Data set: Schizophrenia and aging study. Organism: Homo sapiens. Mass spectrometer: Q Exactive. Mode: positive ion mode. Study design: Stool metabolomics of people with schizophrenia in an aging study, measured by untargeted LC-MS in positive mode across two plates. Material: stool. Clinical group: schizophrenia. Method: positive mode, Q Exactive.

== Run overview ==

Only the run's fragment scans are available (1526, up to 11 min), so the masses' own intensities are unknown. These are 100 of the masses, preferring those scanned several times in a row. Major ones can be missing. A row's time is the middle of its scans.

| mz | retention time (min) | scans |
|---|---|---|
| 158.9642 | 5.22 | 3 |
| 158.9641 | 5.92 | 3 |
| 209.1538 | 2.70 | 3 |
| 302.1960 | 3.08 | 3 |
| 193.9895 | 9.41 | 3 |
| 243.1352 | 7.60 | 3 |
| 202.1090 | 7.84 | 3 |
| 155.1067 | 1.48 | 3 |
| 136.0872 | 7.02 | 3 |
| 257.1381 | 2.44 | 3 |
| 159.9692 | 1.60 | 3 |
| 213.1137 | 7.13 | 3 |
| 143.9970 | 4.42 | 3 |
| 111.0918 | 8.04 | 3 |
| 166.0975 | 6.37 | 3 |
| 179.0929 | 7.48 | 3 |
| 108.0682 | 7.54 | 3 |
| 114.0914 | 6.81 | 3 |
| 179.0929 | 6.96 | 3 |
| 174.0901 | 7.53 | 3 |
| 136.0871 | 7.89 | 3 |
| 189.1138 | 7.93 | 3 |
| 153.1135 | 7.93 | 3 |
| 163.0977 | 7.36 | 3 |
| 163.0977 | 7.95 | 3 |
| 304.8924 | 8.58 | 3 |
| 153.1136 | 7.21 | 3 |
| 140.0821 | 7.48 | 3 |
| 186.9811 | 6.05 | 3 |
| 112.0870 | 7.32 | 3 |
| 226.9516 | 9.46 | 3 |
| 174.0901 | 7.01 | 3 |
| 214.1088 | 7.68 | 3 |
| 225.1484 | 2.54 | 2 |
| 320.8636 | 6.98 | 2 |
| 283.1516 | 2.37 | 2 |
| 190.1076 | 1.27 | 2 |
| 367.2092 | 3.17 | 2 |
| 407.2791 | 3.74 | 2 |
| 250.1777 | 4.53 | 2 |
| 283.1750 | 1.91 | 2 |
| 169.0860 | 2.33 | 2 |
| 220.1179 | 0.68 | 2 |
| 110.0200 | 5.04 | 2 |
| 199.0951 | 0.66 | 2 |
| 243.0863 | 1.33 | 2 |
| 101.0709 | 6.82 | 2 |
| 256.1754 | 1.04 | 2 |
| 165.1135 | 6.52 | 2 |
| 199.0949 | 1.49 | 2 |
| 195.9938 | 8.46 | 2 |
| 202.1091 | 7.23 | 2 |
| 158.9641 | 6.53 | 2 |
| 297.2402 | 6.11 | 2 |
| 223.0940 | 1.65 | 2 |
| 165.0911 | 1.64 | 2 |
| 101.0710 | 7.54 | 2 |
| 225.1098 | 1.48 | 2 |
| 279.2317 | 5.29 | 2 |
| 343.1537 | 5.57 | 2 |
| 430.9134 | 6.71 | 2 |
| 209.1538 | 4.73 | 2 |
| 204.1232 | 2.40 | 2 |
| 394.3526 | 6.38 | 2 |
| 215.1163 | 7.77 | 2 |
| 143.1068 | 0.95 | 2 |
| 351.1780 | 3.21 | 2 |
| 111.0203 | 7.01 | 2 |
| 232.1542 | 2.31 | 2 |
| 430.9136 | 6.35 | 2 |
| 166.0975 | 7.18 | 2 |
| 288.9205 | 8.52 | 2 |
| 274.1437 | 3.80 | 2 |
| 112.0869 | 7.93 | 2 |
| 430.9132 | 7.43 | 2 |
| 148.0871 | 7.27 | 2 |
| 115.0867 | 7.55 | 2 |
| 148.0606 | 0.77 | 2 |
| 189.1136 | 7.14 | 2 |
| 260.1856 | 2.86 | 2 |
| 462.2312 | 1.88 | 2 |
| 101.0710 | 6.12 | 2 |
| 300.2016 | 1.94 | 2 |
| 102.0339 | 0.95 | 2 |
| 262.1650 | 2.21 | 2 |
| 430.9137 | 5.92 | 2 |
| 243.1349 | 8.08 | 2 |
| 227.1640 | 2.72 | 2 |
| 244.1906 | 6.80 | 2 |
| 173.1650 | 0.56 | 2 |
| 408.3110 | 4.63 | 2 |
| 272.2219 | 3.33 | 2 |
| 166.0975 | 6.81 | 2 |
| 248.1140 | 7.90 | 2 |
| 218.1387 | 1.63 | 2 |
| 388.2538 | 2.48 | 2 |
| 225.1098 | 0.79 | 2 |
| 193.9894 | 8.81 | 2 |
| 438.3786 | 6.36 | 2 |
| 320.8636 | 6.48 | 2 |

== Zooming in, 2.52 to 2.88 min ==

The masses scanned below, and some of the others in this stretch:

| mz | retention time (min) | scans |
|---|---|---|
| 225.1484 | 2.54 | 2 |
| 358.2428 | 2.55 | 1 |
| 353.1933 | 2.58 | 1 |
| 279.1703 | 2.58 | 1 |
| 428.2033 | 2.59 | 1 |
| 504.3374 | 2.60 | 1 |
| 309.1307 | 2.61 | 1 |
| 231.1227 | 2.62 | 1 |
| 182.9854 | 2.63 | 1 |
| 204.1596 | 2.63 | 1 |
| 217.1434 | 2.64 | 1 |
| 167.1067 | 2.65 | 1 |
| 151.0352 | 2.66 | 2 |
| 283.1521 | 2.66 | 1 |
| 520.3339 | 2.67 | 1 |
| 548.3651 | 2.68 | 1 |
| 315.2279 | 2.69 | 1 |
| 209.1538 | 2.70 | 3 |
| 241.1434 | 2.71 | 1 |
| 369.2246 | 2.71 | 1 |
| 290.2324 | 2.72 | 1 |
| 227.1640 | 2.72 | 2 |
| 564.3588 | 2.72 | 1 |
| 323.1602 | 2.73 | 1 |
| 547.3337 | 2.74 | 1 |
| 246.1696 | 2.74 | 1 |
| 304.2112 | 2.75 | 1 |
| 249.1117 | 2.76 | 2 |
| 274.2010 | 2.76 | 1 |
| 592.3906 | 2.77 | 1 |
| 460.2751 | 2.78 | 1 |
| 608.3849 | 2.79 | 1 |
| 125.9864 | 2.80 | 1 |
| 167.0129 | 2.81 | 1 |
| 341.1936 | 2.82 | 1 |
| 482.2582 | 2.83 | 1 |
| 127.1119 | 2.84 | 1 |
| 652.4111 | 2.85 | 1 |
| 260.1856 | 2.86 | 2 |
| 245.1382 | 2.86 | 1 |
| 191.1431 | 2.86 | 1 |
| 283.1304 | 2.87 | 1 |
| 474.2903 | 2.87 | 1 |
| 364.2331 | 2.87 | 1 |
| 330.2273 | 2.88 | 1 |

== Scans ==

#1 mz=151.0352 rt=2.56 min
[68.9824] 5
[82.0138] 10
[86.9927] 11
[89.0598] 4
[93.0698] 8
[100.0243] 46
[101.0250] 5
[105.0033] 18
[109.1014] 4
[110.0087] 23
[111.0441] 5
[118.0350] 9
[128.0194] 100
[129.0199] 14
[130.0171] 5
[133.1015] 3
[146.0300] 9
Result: Likely magnesium adduct ion: MgC5H7N2O2+.

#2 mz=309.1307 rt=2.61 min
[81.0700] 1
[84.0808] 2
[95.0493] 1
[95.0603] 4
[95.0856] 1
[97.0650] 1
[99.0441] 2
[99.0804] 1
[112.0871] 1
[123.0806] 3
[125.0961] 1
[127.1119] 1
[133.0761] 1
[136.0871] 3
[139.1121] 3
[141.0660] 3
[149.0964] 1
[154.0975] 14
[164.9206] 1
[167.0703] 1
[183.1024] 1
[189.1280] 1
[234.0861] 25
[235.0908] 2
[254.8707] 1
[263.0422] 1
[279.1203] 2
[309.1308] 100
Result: Ion formula probably C14H22NaO6+. This scan alone may not settle the call.

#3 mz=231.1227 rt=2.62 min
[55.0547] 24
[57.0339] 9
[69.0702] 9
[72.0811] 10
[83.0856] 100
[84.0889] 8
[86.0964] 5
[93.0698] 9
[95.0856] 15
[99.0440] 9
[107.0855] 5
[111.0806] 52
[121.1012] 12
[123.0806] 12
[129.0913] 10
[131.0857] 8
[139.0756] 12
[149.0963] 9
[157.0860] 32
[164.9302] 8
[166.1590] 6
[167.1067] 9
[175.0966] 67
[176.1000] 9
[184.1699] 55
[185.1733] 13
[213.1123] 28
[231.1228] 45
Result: Losses from the precursor: H2O to 213.1123. Assigned product ions: 213.1123 C11H17O4+, 175.0966 C8H15O4+, 157.0860 C8H13O3+, 111.0806 C7H11O+, 83.0856 C6H11+, 55.0547 C4H7+. C11H19O5+; most likely C11H18O5 as [M+H]+. No structure assigned.
Chance of each structure for C11H18O5 [M+H]+: 8-(oxiran-2-ylmethoxy)-8-oxooctanoic acid, O=C(O)CCCCCCC(=O)OCC1CO1 (0.23); something else (0.77)

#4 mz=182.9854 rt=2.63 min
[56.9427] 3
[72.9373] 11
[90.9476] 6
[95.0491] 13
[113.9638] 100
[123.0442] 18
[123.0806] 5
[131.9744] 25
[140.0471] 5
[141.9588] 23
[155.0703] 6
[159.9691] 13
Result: Reads as inorganic or metal-containing ion.

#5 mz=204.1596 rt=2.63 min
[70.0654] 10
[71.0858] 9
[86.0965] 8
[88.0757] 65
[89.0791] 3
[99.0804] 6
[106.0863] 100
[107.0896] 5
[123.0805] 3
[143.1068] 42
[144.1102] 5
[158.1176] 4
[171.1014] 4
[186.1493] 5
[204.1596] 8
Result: Fragments: 143.1068 C8H15O2+, 106.0863 C4H12NO2+, 88.0757 C4H10NO+. Likely N,N-bis(2-hydroxyethyl)hexanamide, CCCCCC(=O)N(CCO)CCO (C10H21NO3, [M+H]+).
Chance of each structure for C10H21NO3 [M+H]+: N,N-bis(2-hydroxyethyl)hexanamide, CCCCCC(=O)N(CCO)CCO (0.73); something else (0.27)

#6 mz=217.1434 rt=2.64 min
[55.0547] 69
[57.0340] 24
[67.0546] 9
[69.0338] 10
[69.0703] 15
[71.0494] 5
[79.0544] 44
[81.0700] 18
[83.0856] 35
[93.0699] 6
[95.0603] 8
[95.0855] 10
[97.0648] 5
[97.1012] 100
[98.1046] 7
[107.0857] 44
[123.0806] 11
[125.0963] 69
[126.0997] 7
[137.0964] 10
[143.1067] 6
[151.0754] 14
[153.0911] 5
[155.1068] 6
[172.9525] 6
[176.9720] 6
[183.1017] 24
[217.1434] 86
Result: Peaks explained: 125.0963 C8H13O+, 107.0857 C8H11+, 97.1012 C7H13+, 83.0856 C6H11+, 79.0544 C6H7+, 55.0547 C4H7+. A weak lead: MG 8:0;O, C11H22O5, [M+H-H2O]+.

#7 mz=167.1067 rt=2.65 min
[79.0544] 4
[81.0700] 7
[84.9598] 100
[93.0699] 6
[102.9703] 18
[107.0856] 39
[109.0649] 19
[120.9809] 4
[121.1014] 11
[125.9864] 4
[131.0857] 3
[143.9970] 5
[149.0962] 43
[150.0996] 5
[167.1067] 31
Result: Losses from the precursor: H2O to 149.0962, CH2O2 to 121.1014, C2H4O2 to 107.0856. Fragment formulas: 149.0962 C10H13O+, 121.1014 C9H13+, 109.0649 C7H9O+, 107.0856 C8H11+, 93.0699 C7H9+, 81.0700 C6H9+. The ion is C10H15O2+.

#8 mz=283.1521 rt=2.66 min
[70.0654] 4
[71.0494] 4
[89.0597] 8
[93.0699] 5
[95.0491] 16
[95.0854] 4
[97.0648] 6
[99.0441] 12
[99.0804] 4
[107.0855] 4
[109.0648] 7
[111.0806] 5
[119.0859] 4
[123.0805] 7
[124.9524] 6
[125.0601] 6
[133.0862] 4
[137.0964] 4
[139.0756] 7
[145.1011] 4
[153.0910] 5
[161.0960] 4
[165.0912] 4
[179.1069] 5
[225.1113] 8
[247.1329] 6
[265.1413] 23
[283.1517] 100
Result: Losses from the precursor: H2O to 265.1413. Low-mass fragments fit 109.0648 C7H9O+, 99.0441 C5H7O2+, 97.0648 C6H9O+, 95.0491 C6H7O+, 89.0597 C4H9O2+. Often a marker: 89.0597 (polyethylene glycol unit); isomers are possible. No formula scored well. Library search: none.

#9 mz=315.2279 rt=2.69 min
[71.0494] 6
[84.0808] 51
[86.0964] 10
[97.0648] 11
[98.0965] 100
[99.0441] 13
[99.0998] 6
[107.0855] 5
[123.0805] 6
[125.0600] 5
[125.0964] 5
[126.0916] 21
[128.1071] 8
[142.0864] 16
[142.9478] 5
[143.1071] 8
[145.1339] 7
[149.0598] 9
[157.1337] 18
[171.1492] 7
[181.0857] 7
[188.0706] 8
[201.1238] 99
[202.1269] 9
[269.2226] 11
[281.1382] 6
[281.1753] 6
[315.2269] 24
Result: Losses from the precursor: CH2O2 to 269.2226. Assigned ions: 201.1238 C9H17N2O3+, 126.0916 C7H12NO+, 98.0965 C6H12N+, 84.0808 C5H10N+. Ion formula probably C16H31N2O4+.

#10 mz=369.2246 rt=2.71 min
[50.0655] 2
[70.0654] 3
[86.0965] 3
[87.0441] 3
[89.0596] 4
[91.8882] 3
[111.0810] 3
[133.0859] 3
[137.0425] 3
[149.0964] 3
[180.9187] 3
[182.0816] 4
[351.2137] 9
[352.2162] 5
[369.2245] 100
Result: Losses from the precursor: H2O to 351.2137. Low-mass fragments fit 149.0964 C10H13O+, 89.0596 C4H9O2+, 87.0441 C4H7O2+, 86.0965 C5H12N+, 70.0654 C4H8N+. Often a marker: 89.0596 (polyethylene glycol unit), 86.0965 (leucine or isoleucine immonium), 70.0654 (proline immonium); isomers are possible. No formula scored well. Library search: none.

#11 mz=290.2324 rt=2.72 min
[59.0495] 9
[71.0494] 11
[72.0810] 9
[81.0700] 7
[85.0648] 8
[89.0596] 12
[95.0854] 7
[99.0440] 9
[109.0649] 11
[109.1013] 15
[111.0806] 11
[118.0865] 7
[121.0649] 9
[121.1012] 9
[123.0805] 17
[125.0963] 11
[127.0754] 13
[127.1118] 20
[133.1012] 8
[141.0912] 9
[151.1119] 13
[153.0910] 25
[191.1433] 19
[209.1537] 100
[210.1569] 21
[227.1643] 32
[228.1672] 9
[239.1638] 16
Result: Fragments: 227.1643 C13H23O3+, 209.1537 C13H21O2+, 153.0910 C9H13O2+. C15H32NO4+; most likely C15H28O4 as [M+NH4]+. No structure assigned.

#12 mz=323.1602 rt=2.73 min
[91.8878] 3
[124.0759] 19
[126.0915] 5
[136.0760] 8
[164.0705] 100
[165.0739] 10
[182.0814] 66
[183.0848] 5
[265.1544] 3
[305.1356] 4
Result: Ion formula probably C16H23N2O5+.

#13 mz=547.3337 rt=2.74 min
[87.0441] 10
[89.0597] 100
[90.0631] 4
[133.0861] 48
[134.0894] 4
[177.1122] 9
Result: Assigned product ions: 133.0861 C6H13O3+, 89.0597 C4H9O2+. Likely dodecaethylene glycol, OCCOCCOCCOCCOCCOCCOCCOCCOCCOCCOCCOCCO (C24H50O13, [M+H]+).
Chance of each structure for C24H50O13 [M+H]+: dodecaethylene glycol, OCCOCCOCCOCCOCCOCCOCCOCCOCCOCCOCCOCCO (0.84); something else (0.16)

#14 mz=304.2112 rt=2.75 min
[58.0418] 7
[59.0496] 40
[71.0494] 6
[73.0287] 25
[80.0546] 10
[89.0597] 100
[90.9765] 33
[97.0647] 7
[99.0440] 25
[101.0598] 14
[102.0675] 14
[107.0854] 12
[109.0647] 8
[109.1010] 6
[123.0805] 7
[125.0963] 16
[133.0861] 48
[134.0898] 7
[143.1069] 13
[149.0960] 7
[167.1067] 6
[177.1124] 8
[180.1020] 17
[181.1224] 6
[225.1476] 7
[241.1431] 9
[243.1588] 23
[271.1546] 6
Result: Fragments: 243.1588 C13H23O4+, 133.0861 C6H13O3+, 99.0440 C5H7O2+, 89.0597 C4H9O2+, 73.0287 C3H5O2+, 59.0496 C3H7O+. Ion formula probably C15H30NO5+.

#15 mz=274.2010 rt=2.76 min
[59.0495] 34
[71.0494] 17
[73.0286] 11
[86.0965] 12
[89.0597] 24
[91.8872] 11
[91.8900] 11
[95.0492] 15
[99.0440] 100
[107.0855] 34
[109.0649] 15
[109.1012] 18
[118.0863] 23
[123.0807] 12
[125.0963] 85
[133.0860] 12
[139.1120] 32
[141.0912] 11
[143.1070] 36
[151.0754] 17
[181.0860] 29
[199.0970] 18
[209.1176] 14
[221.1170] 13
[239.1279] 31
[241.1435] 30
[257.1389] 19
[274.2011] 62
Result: Peaks explained: 143.1070 C8H15O2+, 139.1120 C9H15O+, 125.0963 C8H13O+, 107.0855 C8H11+, 99.0440 C5H7O2+, 59.0495 C3H7O+. Ion formula probably C14H28NO4+.

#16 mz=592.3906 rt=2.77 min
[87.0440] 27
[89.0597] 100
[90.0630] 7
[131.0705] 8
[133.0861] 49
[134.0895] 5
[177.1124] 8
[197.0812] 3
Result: Fragments: 177.1124 C8H17O4+, 133.0861 C6H13O3+, 89.0597 C4H9O2+, 87.0440 C4H7O2+. C26H58NO13+; most likely C26H54O13 as [M+NH4]+. No structure assigned. Class: Organooxygen compounds.
Chance of each structure for C26H54O13 [M+NH4]+: CCOCCOCCOCCOCCOCCOCCOCCOCCOCCOCCOCCOCCO (0.43); OCCOCCOCCOCCOCCOCCCCOCCOCCOCCOCCOCCOCCO (0.05); something else (0.52)

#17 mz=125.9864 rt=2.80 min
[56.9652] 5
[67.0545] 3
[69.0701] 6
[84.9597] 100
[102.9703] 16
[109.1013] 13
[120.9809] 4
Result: Likely calcium adduct ion: CaC3H4NO2+.

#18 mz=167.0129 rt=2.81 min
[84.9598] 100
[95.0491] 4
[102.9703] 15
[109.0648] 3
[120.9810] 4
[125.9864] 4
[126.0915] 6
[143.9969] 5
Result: Reads as inorganic or metal-containing ion.

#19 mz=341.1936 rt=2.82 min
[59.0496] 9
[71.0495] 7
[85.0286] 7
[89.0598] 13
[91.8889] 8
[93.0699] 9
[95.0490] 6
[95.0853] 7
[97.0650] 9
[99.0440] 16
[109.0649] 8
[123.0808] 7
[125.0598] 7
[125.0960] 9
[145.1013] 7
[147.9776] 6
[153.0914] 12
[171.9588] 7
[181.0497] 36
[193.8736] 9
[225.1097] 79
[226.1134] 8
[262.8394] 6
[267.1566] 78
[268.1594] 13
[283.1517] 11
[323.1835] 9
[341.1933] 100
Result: Losses from the precursor: H2O to 323.1835. Peaks explained: 267.1566 C13H24NaO4+, 225.1097 C10H18NaO4+, 99.0440 C5H7O2+, 89.0598 C4H9O2+. Ion formula probably C16H30NaO6+.

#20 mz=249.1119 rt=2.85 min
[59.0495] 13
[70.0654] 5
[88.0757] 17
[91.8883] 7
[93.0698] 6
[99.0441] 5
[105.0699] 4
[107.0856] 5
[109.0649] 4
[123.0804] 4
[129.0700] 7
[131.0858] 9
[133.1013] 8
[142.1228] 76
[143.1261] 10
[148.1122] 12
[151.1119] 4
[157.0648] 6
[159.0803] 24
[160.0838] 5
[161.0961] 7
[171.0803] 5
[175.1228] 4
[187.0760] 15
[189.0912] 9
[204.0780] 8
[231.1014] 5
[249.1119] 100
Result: Losses from the precursor: C2H4O2 to 189.0912. The ion is C14H17O4+. This scan alone may not settle the call.

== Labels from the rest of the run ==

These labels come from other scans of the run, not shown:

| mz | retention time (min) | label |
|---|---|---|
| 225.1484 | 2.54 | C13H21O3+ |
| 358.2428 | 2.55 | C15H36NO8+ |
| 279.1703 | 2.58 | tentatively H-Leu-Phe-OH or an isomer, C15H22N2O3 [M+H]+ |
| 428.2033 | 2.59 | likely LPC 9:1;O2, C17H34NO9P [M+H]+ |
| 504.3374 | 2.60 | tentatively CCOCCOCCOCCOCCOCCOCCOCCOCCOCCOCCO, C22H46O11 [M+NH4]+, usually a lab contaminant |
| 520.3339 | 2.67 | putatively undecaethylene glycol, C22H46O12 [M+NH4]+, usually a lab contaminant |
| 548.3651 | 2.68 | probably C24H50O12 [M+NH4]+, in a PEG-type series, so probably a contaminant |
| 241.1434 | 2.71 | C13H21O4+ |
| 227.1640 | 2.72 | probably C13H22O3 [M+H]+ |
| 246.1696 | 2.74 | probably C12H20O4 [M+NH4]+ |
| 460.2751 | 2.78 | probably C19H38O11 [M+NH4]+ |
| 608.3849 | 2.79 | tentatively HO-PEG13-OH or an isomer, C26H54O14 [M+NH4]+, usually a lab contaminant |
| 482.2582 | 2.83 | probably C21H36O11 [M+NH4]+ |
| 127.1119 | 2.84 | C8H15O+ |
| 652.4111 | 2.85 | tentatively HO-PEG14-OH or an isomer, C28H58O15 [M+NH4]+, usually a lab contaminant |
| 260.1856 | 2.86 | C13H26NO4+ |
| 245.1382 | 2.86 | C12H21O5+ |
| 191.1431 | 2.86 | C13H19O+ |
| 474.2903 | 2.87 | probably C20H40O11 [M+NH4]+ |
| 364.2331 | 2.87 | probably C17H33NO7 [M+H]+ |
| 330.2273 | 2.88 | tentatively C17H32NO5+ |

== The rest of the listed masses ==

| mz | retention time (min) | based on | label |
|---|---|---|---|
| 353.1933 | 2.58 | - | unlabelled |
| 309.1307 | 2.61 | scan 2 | tentatively C14H22NaO6+ |
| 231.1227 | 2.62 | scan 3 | probably C11H18O5 [M+H]+ |
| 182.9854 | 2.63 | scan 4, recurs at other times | probably an inorganic or metal-containing ion (perhaps background, or a peak's tail) |
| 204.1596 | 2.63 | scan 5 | likely N,N-bis(2-hydroxyethyl)hexanamide, C10H21NO3 [M+H]+, usually a lab contaminant |
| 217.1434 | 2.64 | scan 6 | tentatively MG 8:0;O, C11H22O5 [M+H-H2O]+ |
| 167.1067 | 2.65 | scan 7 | probably C10H15O2+ |
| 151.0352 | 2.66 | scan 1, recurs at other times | probably a magnesium adduct ion (perhaps background, or a peak's tail) |
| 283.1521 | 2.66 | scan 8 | unlabelled |
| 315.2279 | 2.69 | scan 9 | tentatively C16H31N2O4+ |
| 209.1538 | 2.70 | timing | probably [M+H-H2O]+ of the molecule that gives 227.1640 (C13H22O3) |
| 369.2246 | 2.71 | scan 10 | unlabelled |
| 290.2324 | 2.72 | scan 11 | probably C15H28O4 [M+NH4]+ |
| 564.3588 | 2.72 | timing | probably [M+NH4]+ of the molecule that gives 547.3337 (likely dodecaethylene glycol), usually a lab contaminant |
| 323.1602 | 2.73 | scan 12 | tentatively C16H23N2O5+ |
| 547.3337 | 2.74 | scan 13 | likely dodecaethylene glycol, C24H50O13 [M+H]+, usually a lab contaminant |
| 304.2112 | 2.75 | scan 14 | tentatively C15H30NO5+ |
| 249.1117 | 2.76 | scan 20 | probably C14H17O4+ |
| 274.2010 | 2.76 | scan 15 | tentatively C14H28NO4+ |
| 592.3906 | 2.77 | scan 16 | probably C26H54O13 [M+NH4]+, in a PEG-type series, so probably a contaminant |
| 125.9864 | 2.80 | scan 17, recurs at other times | probably a calcium adduct ion (perhaps background, or a peak's tail) |
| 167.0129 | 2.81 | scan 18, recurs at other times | probably an inorganic or metal-containing ion (perhaps background, or a peak's tail) |
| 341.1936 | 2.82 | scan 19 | tentatively C16H30NaO6+ |
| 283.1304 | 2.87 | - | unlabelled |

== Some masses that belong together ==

- At 2.72 min, 2 masses probably come from one molecule, C13H22O3: 227.1640 [M+H]+ and 209.1538 [M+H-H2O]+.
- At 2.74 min, 2 masses probably come from one molecule, likely dodecaethylene glycol (C24H50O13), usually a lab contaminant: 547.3337 [M+H]+ and 564.3588 [M+NH4]+.